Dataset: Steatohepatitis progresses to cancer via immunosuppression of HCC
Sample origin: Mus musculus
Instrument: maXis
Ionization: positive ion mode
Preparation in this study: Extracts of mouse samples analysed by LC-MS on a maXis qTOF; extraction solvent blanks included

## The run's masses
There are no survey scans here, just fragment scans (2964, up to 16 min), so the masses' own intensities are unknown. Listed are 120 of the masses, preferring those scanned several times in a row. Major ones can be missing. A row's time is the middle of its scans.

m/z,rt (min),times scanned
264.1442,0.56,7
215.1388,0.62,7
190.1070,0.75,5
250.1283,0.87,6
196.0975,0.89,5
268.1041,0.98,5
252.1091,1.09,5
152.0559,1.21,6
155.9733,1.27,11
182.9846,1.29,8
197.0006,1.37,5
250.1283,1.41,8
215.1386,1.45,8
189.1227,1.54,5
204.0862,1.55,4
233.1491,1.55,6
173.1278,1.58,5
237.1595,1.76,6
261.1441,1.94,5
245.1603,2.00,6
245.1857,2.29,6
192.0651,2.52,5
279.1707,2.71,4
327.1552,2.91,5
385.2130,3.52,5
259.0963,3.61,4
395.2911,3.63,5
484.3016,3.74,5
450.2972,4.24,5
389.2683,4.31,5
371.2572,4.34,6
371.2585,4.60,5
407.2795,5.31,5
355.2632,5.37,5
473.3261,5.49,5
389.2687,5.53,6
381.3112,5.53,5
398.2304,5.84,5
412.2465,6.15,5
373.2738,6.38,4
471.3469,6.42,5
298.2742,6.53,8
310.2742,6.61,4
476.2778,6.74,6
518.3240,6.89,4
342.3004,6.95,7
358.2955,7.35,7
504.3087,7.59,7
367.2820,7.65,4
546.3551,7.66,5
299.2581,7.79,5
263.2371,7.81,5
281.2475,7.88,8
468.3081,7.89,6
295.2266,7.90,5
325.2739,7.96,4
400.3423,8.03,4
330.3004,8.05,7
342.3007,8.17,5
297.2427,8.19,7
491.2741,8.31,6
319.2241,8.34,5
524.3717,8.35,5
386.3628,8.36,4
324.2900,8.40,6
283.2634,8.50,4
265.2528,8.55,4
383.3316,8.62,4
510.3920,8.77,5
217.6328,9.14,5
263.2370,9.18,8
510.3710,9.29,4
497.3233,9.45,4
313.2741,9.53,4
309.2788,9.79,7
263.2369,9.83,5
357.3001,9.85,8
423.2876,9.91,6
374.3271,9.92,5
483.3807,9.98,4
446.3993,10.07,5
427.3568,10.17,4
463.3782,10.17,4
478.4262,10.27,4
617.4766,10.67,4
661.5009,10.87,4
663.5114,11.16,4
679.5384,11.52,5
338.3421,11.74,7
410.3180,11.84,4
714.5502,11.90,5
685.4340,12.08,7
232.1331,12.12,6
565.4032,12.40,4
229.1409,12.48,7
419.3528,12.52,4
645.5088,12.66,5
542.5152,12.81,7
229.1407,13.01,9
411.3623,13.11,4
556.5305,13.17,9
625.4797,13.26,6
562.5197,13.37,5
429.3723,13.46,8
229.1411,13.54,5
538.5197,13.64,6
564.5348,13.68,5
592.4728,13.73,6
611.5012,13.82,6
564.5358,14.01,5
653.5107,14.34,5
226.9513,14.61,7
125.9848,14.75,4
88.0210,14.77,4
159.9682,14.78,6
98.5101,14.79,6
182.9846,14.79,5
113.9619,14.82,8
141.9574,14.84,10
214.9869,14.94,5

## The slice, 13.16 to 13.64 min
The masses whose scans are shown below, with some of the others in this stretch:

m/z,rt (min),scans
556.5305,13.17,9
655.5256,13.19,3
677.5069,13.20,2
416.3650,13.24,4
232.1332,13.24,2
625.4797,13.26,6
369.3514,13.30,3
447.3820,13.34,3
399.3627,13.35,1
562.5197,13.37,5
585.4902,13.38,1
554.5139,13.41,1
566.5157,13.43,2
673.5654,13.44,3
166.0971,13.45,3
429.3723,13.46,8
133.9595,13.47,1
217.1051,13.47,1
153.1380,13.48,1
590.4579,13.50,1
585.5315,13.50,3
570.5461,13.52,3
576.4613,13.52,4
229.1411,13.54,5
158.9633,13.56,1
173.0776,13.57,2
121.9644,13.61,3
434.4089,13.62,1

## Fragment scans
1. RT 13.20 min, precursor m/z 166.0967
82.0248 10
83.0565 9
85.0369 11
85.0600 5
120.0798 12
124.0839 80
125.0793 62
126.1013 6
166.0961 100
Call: Ion formula probably C8H12N3O+. A better scan would help confirm this.

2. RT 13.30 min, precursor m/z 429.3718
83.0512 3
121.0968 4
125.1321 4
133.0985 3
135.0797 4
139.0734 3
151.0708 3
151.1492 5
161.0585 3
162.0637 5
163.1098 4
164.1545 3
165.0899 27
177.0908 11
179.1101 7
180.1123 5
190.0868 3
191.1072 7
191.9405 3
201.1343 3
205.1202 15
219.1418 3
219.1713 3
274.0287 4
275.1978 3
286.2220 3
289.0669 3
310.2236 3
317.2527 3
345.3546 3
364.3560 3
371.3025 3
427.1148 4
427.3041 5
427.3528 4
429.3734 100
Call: The ion is C29H49O2+.

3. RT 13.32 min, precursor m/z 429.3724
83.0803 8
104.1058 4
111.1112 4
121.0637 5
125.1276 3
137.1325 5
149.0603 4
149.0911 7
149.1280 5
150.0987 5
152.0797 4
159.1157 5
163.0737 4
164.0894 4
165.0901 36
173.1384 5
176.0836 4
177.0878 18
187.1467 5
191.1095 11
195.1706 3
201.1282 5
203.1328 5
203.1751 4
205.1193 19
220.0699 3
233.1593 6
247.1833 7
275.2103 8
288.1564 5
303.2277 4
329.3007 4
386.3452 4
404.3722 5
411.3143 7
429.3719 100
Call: The ion is C29H49O2+.

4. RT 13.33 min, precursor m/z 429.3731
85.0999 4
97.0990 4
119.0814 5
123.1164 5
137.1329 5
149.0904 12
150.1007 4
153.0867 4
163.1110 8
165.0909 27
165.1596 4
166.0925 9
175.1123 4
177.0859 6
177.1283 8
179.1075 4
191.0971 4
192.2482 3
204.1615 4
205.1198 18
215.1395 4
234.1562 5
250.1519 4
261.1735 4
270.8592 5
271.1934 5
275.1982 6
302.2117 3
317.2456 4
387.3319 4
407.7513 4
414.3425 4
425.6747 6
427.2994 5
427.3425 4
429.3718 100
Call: Ion formula probably C29H49O2+.

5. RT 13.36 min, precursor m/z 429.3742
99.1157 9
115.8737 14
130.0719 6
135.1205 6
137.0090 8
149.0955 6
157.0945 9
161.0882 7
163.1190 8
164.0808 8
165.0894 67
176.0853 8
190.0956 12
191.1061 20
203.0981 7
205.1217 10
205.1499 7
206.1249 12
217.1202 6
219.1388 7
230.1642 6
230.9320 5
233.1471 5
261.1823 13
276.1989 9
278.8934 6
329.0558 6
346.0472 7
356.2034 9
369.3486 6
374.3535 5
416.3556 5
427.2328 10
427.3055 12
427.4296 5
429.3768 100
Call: Fragments with one fitting formula: 99.1157 C7H15+. No confident formula. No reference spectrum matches.

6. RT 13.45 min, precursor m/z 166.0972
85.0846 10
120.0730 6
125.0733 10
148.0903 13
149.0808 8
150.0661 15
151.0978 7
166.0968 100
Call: Ion formula probably C8H12N3O+.

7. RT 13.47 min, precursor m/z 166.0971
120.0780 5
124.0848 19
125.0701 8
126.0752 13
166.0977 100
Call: The ion is C8H12N3O+. A better scan would help confirm this.

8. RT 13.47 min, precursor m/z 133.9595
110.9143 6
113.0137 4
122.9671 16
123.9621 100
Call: Likely inorganic or metal-containing ion. A better scan would help confirm this. (p = 0.62)

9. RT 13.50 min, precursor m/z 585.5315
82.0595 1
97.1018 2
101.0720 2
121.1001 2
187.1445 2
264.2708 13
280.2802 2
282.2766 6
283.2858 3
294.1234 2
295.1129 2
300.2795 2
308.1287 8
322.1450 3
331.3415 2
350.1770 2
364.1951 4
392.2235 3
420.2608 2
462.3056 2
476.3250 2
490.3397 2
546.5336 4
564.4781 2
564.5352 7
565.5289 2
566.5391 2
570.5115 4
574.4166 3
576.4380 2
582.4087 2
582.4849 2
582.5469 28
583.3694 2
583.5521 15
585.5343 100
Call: Ion formula probably C36H70N2NaO2+. This ion alone may not settle the call.

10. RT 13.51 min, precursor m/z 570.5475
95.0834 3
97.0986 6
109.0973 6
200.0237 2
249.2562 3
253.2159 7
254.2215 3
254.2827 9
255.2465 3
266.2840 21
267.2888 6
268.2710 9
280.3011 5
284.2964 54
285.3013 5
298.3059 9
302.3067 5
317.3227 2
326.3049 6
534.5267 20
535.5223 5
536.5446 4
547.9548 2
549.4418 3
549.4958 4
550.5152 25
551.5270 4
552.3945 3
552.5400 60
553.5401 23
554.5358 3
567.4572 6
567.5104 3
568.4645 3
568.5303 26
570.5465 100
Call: The ion is C35H72NO4+. A better scan would help confirm this.

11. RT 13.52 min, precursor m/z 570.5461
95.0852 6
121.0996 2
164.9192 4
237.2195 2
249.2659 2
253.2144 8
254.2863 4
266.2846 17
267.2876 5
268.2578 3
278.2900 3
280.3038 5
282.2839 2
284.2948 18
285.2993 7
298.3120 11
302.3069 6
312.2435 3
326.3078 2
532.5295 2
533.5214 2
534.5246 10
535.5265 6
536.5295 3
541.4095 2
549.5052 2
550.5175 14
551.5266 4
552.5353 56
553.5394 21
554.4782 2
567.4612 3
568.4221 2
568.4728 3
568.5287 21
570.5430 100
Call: C35H72NO4+; most likely C35H71NO4 as [M+H]+. No structure assigned. (p = 0.96). Likely class: Sphingolipids.
Peak assignments:
- 95.0852 = C7H11+
- 237.2195 = C16H29O+
- 253.2144 = C16H29O2+
- 266.2846 = C18H36N+
- 284.2948 = C18H38NO+
- 534.5246 = C35H68NO2+ (2 H2O lost)
- 552.5353 = C35H70NO3+ (H2O lost)
- 570.5430 = C35H72NO4+ (precursor)

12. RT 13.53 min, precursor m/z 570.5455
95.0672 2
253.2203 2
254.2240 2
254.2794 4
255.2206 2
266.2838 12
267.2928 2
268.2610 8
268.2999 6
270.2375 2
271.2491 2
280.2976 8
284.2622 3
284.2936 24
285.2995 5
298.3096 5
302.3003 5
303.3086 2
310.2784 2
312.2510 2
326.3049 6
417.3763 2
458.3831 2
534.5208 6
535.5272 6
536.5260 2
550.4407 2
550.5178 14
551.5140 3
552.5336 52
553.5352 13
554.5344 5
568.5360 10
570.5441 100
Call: C35H72NO4+; most likely C35H71NO4 as [M+H]+. No structure assigned. (p = 0.97). Likely class: Sphingolipids.
Peak assignments:
- 266.2838 = C18H36N+
- 268.2999 = C18H38N+
- 280.2976 = C19H38N+
- 284.2936 = C18H38NO+
- 298.3096 = C19H40NO+
- 312.2510 = C18H34NO3+
- 326.3049 = C20H40NO2+
- 534.5208 = C35H68NO2+ (2 H2O lost)
- 552.5336 = C35H70NO3+ (H2O lost)
- 570.5441 = C35H72NO4+ (precursor)

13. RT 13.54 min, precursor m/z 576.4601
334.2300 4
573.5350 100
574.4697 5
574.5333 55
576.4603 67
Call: Ion formula probably C33H63NNaO5+. Some main peaks are unassigned, so the spectrum may be mixed.

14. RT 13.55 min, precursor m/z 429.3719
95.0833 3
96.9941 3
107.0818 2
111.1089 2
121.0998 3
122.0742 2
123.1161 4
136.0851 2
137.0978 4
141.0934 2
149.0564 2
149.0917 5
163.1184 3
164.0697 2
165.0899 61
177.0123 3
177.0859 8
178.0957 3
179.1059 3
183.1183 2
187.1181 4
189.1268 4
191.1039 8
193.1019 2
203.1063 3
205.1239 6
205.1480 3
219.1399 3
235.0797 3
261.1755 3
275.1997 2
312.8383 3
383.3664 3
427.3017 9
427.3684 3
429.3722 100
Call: The ion is C29H49O2+. (p = 0.99).
Peak assignments:
- 121.0998 = C9H13+
- 123.1161 = C9H15+
- 165.0899 = C10H13O2+
- 179.1059 = C11H15O2+
- 189.1268 = C13H17O+
- 203.1063 = C13H15O2+
- 383.3664 = C28H47+ (CH2O2 lost)

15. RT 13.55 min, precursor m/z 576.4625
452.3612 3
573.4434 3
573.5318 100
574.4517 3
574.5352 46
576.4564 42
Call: Ion formula probably C33H63NNaO5+. Some main peaks are unassigned, so the spectrum may be mixed.

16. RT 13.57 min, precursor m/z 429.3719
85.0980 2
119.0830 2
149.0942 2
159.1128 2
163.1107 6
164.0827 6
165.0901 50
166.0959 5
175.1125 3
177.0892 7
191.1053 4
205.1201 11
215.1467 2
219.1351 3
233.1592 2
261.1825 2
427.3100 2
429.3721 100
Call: The ion is C29H49O2+. A better scan would help confirm this. (p = 0.96).
Peak assignments:
- 163.1107 = C11H15O+
- 164.0827 = C10H12O2+•
- 165.0901 = C10H13O2+
- 191.1053 = C12H15O2+
- 429.3721 = C29H49O2+ (precursor)

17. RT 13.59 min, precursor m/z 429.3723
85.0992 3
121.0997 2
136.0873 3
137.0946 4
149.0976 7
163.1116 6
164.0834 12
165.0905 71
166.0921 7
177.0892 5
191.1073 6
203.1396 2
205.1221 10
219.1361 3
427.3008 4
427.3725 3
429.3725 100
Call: The ion is C29H49O2+. A better scan would help confirm this. (p = 0.97).
Peak assignments:
- 163.1116 = C11H15O+
- 164.0834 = C10H12O2+•
- 165.0905 = C10H13O2+
- 205.1221 = C13H17O2+
- 429.3725 = C29H49O2+ (precursor)

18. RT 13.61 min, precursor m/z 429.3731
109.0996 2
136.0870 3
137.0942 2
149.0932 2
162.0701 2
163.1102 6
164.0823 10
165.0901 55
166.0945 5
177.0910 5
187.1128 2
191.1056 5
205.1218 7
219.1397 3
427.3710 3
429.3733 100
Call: The ion is C29H49O2+. A better scan would help confirm this. (p = 0.96).
Peak assignments:
- 164.0823 = C10H12O2+•
- 165.0901 = C10H13O2+
- 177.0910 = C11H13O2+
- 191.1056 = C12H15O2+
- 205.1218 = C13H17O2+
- 429.3733 = C29H49O2+ (precursor)

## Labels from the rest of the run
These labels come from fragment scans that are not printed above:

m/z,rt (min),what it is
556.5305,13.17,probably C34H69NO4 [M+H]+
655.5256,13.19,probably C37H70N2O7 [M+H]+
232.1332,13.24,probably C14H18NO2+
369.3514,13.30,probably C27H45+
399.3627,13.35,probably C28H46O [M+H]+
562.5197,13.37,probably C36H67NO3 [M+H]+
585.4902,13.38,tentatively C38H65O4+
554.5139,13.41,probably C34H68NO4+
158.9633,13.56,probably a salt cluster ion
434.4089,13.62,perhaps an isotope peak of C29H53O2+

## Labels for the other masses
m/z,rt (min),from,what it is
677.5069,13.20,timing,probably [M+Na]+ of the molecule that gives 655.5256 (C37H70N2O7)
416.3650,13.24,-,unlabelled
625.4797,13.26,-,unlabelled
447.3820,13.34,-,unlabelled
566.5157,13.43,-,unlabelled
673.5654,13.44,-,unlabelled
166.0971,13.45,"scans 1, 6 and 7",tentatively C8H12N3O+
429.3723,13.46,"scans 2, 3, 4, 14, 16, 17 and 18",probably C29H49O2+
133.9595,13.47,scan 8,probably an inorganic or metal-containing ion
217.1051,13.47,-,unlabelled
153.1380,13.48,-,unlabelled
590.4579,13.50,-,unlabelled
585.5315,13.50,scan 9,tentatively C36H70N2NaO2+
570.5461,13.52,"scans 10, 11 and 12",probably C35H71NO4 [M+H]+
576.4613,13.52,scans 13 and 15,tentatively C33H63NNaO5+ (the spectrum may be mixed)
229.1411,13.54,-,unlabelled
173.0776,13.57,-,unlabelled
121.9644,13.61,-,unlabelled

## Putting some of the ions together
- At 13.19 min, 2 masses probably come from one molecule, C37H70N2O7: 655.5256 [M+H]+ and 677.5069 [M+Na]+.